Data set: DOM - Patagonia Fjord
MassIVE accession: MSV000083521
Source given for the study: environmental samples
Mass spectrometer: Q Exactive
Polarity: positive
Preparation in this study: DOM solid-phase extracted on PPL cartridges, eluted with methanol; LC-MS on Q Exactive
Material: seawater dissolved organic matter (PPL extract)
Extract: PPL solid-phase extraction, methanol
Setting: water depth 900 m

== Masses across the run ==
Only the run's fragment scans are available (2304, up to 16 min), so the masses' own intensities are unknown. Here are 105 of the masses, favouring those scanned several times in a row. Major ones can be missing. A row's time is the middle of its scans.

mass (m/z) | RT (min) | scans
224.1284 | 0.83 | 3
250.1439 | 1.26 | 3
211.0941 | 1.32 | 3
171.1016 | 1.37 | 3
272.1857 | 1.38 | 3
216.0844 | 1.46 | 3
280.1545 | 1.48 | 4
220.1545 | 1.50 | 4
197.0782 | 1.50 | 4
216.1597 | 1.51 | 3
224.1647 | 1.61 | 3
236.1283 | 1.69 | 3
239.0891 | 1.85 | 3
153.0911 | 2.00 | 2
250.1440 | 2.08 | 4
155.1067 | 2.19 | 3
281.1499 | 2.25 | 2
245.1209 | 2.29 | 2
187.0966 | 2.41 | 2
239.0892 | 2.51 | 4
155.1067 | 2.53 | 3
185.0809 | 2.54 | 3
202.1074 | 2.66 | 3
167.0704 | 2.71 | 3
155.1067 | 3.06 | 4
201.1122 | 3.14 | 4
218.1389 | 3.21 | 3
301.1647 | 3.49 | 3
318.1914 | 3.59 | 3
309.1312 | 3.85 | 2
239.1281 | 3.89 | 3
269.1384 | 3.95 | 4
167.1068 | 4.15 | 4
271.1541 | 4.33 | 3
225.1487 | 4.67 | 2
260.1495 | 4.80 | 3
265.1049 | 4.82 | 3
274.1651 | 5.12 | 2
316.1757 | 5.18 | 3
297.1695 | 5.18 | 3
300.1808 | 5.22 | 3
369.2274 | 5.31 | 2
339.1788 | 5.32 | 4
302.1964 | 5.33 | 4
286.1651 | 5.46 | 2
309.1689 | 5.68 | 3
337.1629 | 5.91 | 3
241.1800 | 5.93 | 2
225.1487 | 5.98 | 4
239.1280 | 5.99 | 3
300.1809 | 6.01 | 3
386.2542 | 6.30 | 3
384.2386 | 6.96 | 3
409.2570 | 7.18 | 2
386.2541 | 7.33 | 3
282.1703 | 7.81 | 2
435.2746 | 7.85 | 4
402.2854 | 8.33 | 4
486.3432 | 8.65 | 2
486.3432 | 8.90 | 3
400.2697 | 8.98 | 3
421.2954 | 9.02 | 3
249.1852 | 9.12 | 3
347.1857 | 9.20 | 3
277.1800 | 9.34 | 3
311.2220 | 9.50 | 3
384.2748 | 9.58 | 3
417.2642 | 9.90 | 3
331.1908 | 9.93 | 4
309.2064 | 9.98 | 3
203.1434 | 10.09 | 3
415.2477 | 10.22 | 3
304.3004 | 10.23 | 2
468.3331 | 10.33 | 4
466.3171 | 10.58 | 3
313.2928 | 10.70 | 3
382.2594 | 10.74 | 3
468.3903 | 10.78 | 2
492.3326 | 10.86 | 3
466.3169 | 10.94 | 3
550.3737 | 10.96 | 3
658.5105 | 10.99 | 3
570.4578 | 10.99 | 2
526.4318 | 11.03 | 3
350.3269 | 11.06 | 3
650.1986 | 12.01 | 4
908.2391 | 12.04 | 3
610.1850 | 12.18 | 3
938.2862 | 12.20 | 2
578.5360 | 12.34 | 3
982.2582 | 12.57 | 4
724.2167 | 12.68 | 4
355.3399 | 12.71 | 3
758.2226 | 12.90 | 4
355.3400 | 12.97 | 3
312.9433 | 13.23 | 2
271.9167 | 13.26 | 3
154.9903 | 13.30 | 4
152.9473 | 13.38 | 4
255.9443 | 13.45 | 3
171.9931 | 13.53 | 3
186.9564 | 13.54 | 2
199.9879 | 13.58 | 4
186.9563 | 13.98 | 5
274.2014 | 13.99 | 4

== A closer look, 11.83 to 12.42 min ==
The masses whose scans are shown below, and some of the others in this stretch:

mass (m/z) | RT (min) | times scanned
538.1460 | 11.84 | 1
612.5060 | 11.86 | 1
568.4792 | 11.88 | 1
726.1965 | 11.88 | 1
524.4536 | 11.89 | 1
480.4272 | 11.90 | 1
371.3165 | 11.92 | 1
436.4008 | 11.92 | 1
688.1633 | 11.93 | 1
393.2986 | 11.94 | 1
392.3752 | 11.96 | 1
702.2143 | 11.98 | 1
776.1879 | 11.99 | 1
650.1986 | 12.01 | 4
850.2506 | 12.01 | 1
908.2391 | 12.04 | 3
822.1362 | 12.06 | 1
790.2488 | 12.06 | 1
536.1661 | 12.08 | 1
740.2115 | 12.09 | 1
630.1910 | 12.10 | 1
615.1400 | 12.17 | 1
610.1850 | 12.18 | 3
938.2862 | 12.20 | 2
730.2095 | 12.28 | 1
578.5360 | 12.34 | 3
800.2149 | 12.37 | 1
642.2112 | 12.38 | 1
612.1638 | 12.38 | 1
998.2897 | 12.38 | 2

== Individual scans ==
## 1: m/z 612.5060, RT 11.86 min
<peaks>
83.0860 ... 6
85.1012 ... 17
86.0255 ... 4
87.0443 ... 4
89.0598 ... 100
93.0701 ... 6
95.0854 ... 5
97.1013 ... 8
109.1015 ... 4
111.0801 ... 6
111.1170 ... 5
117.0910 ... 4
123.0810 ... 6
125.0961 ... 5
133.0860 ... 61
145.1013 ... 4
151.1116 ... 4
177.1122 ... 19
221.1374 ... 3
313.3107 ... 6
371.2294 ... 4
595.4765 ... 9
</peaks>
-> Tentatively CCCCCCCCCCCCCCCCOCCOCCOCCOCCOCCOCCOCCOCCO or a related isomer (C32H66O9, [M+NH4]+). Confidence 0.52. Likely class: Organooxygen compounds.
Peaks:
  m/z 595.4765 C32H67O9+
  m/z 313.3107 C20H41O2+
  m/z 117.0910 C6H13O2+
  m/z 111.1170 C8H15+
  m/z 111.0801 C7H11O+
  m/z 97.1013 C7H13+
  m/z 95.0854 C7H11+
  m/z 93.0701 C7H9+
  m/z 87.0443 C4H7O2+
  m/z 85.1012 C6H13+
  m/z 83.0860 C6H11+

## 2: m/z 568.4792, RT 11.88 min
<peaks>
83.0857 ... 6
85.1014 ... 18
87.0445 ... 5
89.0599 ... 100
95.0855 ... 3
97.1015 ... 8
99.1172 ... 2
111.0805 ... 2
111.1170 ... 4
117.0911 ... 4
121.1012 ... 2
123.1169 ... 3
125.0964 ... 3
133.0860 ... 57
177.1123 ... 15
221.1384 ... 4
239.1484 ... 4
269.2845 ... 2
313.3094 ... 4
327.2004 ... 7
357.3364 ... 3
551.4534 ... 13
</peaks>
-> Tentatively CCCCCCCCCCCCCCCCOCCOCCOCCOCCOCCOCCOCCO or a related isomer (C30H62O8, [M+NH4]+). Confidence 0.69. Likely class: Organooxygen compounds.
Peaks:
  m/z 551.4534 C30H63O8+
  m/z 327.2004 C14H31O8+
  m/z 117.0911 C6H13O2+
  m/z 97.1015 C7H13+
  m/z 87.0445 C4H7O2+
  m/z 85.1014 C6H13+
  m/z 83.0857 C6H11+

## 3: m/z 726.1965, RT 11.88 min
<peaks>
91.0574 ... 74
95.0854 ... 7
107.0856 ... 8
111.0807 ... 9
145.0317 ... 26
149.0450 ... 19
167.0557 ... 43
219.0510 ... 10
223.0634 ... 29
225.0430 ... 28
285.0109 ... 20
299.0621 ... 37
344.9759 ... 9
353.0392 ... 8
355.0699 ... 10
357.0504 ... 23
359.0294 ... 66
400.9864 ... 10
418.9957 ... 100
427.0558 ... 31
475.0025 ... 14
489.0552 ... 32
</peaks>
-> By mass alone: 111.0807 C7H11O+, 107.0856 C8H11+, 95.0854 C7H11+. Formula: undetermined. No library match.

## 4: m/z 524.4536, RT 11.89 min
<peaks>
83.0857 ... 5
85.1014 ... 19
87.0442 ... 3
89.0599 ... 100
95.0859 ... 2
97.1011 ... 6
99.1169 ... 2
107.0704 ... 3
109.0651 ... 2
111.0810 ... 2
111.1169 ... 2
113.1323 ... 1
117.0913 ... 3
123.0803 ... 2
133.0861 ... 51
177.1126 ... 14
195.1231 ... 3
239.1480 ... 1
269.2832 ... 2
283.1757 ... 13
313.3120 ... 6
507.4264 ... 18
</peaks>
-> Tentatively CCCCCCCCCCCCCCCCOCCOCCOCCOCCOCCOCCO or a related isomer (C28H58O7, [M+NH4]+). Confidence 0.57. Likely class: Organooxygen compounds.
Peaks:
  m/z 507.4264 C28H59O7+
  m/z 283.1757 C12H27O7+
  m/z 97.1011 C7H13+
  m/z 85.1014 C6H13+
  m/z 83.0857 C6H11+

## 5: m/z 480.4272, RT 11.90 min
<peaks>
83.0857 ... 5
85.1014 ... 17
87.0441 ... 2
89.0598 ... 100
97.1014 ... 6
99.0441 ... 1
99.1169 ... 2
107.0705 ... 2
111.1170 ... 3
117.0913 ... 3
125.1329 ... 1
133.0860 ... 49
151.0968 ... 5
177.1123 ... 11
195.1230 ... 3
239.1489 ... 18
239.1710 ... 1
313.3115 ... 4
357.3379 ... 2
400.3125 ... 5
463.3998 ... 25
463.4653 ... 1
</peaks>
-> Tentatively 2-[2-[2-[2-(2-hexadecoxyethoxy)ethoxy]ethoxy]ethoxy]ethanol, CCCCCCCCCCCCCCCCOCCOCCOCCOCCOCCO or a related isomer (C26H54O6, [M+NH4]+). Confidence 0.69. Likely class: Organooxygen compounds.
Peaks:
  m/z 463.3998 C26H55O6+
  m/z 239.1489 C10H23O6+
  m/z 151.0968 C6H15O4+
  m/z 97.1014 C7H13+
  m/z 85.1014 C6H13+
  m/z 83.0857 C6H11+

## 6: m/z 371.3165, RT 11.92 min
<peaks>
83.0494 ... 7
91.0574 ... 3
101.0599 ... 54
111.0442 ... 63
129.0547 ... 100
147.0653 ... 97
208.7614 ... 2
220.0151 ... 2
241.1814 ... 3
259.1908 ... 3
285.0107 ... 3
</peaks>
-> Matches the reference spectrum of Di(2-ethylhexyl) adipate. Formula C22H42O4, ion [M+H]+, structure CCCCC(CC)COC(=O)CCCCC(=O)OCC(CC)CCCC. Belongs to Lipids and lipid-like molecules > Fatty Acyls.
Peaks:
  m/z 259.1908 C14H27O4+ (piece *OC(=O)CCCCC(=O)OCC(CC)CCCC)
  m/z 147.0653 C6H11O4+
  m/z 129.0547 C6H9O3+
  m/z 111.0442 C6H7O2+
  m/z 101.0599 C5H9O2+
  m/z 83.0494 C5H7O+

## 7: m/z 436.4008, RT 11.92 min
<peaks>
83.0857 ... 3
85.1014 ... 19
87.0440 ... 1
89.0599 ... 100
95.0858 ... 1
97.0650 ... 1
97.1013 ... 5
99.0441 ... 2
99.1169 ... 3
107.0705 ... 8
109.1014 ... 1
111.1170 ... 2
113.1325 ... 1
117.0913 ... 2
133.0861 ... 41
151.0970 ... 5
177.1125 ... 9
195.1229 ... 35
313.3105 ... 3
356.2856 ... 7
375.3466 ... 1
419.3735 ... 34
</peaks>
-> Likely 2-[2-[2-(2-hexadecoxyethoxy)ethoxy]ethoxy]ethanol, CCCCCCCCCCCCCCCCOCCOCCOCCOCCO or a close isomer (C24H50O5, [M+NH4]+). Confidence 0.73. Likely class: Organooxygen compounds.
Peaks:
  m/z 419.3735 C24H51O5+
  m/z 195.1229 C8H19O5+
  m/z 151.0970 C6H15O4+
  m/z 107.0705 C4H11O3+
  m/z 97.1013 C7H13+
  m/z 85.1014 C6H13+

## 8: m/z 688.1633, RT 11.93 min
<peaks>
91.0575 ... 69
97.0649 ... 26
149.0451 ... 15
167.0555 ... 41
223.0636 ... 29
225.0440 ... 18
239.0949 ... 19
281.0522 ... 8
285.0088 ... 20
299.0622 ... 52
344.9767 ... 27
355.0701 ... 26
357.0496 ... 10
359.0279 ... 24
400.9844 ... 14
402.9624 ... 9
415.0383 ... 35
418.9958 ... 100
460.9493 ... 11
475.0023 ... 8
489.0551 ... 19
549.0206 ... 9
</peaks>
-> Reads as siloxane background ion. Confidence 0.95.

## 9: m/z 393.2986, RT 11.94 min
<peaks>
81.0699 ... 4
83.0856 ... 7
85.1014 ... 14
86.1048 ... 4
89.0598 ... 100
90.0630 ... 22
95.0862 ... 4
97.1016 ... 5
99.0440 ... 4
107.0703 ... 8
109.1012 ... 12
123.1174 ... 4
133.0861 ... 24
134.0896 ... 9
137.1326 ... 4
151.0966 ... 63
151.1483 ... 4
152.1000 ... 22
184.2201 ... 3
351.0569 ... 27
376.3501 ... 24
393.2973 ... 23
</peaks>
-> Appears at about the same time as scan 6, and together they fit one molecule, C22H42O4, as [M+H]+ there and [M+Na]+ here. So this ion is probably C22H42NaO4+.
Peaks:
  m/z 393.2973 C22H42NaO4+ precursor
  m/z 151.1483 C11H19+
  m/z 151.0966 C6H15O4+
  m/z 137.1326 C10H17+
  m/z 109.1012 C8H13+
  m/z 107.0703 C4H11O3+
  m/z 97.1016 C7H13+
  m/z 85.1014 C6H13+
  m/z 83.0856 C6H11+

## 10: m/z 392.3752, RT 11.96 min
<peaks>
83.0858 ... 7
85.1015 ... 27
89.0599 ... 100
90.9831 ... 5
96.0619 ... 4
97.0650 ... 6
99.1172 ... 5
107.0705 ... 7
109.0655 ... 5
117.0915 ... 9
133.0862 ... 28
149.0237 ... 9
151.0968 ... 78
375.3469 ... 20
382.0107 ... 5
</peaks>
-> Likely 2-[2-(2-hexadecoxyethoxy)ethoxy]ethanol, CCCCCCCCCCCCCCCCOCCOCCOCCO or a close isomer (C22H46O4, [M+NH4]+). Confidence 0.71. Likely class: Organooxygen compounds.
Peaks:
  m/z 375.3469 C22H47O4+
  m/z 151.0968 C6H15O4+
  m/z 117.0915 C6H13O2+
  m/z 109.0655 C7H9O+
  m/z 107.0705 C4H11O3+
  m/z 99.1172 C7H15+
  m/z 97.0650 C6H9O+
  m/z 85.1015 C6H13+
  m/z 83.0858 C6H11+

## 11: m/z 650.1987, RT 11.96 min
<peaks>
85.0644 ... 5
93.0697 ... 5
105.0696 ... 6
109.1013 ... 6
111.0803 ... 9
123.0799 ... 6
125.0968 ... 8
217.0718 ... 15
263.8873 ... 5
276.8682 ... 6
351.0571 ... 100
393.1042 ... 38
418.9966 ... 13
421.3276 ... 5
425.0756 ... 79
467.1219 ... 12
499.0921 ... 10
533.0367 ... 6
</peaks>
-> By mass alone: 111.0803 C7H11O+, 109.1013 C8H13+, 105.0696 C8H9+, 93.0697 C7H9+. Formula: undetermined. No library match.

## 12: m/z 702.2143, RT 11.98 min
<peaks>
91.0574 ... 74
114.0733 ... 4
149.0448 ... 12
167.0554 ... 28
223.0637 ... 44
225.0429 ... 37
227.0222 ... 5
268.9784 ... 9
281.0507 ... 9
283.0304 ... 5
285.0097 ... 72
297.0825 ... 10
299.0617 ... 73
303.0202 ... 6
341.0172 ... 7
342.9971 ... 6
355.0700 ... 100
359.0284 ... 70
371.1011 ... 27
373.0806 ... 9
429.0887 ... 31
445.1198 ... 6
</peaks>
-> Reads as siloxane background ion. Confidence 0.95.

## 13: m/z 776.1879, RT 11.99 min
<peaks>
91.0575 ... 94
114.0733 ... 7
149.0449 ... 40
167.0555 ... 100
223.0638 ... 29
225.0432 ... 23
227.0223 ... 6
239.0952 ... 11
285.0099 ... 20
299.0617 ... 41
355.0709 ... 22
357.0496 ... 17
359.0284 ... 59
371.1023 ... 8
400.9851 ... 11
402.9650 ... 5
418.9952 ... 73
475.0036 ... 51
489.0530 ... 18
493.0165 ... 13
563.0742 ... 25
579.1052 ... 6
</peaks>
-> Reads as siloxane background ion. Confidence 0.95.

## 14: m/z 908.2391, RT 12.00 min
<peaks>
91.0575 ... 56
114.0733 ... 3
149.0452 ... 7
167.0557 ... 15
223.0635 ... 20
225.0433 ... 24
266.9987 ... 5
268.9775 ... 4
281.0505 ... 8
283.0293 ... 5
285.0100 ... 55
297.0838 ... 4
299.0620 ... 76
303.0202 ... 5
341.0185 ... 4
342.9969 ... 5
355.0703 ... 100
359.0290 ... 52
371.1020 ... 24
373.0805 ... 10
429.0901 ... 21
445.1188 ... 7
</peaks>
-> Reads as siloxane background ion. Confidence 0.95.

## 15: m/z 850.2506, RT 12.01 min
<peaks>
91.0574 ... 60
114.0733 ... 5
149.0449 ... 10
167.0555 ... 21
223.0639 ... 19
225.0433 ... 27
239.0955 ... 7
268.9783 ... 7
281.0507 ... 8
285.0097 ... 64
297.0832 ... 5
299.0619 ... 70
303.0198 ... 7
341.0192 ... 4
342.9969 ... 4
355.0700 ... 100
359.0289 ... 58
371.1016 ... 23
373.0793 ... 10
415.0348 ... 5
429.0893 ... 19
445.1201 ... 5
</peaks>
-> Reads as siloxane background ion. Confidence 0.95.

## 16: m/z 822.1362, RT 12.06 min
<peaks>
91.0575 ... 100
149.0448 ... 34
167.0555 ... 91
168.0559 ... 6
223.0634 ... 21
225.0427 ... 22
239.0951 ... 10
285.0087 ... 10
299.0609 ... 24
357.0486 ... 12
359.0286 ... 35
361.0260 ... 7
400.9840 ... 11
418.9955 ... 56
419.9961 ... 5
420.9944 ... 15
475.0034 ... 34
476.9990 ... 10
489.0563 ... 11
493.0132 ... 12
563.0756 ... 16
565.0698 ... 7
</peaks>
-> Reads as siloxane background ion. Confidence 0.95.

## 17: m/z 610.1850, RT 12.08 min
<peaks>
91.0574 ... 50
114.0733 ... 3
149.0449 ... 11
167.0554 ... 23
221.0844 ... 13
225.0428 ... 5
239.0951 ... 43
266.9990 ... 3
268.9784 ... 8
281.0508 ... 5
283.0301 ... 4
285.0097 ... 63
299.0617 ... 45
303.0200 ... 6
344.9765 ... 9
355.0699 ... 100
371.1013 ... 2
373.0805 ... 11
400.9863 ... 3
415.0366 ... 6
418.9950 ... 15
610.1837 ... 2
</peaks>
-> Reads as siloxane background ion. Confidence 0.95.

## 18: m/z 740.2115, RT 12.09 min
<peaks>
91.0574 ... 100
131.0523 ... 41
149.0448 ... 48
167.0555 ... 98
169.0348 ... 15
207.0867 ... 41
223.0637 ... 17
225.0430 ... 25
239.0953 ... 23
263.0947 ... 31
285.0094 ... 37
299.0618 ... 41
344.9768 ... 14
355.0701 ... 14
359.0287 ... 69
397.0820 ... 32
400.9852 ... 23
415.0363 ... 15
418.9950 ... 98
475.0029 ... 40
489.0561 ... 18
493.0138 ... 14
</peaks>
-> Reads as siloxane background ion. Confidence 0.95.

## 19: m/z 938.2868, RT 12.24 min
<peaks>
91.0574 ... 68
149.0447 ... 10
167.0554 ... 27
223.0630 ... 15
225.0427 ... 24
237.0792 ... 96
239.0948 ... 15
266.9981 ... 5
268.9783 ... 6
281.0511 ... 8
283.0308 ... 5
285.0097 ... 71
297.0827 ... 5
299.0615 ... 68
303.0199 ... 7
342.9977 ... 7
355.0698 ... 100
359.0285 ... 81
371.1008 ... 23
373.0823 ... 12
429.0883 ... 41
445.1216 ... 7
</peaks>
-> Reads as siloxane background ion. Confidence 0.95.

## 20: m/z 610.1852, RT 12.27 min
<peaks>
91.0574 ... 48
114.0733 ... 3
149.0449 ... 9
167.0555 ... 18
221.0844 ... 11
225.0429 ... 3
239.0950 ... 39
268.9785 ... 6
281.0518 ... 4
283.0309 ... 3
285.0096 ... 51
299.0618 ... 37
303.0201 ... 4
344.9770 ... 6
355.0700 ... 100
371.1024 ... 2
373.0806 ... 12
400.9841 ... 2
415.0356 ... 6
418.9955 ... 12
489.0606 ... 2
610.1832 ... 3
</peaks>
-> Reads as siloxane background ion. Confidence 0.95.

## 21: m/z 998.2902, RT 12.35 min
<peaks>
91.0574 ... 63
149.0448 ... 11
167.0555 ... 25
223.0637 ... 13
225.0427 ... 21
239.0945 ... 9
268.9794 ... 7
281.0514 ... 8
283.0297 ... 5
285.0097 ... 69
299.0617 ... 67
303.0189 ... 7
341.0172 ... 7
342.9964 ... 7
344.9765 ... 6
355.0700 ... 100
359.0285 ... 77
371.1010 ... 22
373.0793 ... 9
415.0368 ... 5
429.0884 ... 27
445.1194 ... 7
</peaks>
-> Reads as siloxane background ion. Confidence 0.95.

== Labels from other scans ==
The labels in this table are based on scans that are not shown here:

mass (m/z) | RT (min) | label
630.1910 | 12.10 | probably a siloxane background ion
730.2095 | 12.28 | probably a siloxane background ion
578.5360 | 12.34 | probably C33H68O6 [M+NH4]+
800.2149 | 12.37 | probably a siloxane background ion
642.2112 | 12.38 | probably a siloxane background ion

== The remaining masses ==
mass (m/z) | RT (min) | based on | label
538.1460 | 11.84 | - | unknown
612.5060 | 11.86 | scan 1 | tentatively CCCCCCCCCCCCCCCCOCCOCCOCCOCCOCCOCCOCCOCCO or an isomer, C32H66O9 [M+NH4]+, usually a lab contaminant
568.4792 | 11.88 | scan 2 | tentatively CCCCCCCCCCCCCCCCOCCOCCOCCOCCOCCOCCOCCO or an isomer, C30H62O8 [M+NH4]+, usually a lab contaminant
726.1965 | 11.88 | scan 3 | unknown
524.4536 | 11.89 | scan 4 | tentatively CCCCCCCCCCCCCCCCOCCOCCOCCOCCOCCOCCO or an isomer, C28H58O7 [M+NH4]+, usually a lab contaminant
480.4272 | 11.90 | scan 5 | tentatively 2-[2-[2-[2-(2-hexadecoxyethoxy)ethoxy]ethoxy]ethoxy]ethanol or an isomer, C26H54O6 [M+NH4]+, usually a lab contaminant
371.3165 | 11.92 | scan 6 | putatively Di(2-ethylhexyl) adipate, C22H42O4 [M+H]+, usually a lab contaminant
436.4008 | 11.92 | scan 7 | likely 2-[2-[2-(2-hexadecoxyethoxy)ethoxy]ethoxy]ethanol or an isomer, C24H50O5 [M+NH4]+, usually a lab contaminant
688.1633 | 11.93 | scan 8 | probably a siloxane background ion
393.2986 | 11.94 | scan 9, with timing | probably [M+Na]+ of the molecule that gives 371.3165 (putatively Di(2-ethylhexyl) adipate), usually a lab contaminant
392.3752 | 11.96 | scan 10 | likely 2-[2-(2-hexadecoxyethoxy)ethoxy]ethanol or an isomer, C22H46O4 [M+NH4]+, usually a lab contaminant
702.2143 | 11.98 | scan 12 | probably a siloxane background ion
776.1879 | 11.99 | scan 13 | probably a siloxane background ion
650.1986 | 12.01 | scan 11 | unknown
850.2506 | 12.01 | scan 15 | probably a siloxane background ion
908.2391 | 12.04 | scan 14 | probably a siloxane background ion
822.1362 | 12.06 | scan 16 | probably a siloxane background ion
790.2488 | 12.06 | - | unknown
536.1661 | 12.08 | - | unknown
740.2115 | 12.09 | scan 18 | probably a siloxane background ion
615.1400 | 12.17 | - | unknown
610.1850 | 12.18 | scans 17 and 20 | probably a siloxane background ion
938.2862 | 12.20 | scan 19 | probably a siloxane background ion
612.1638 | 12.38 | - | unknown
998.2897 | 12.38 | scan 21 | probably a siloxane background ion

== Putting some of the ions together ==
- At 11.92 min, 2 masses probably come from one molecule, putatively Di(2-ethylhexyl) adipate (C22H42O4), usually a lab contaminant: 371.3165 [M+H]+ and 393.2986 [M+Na]+.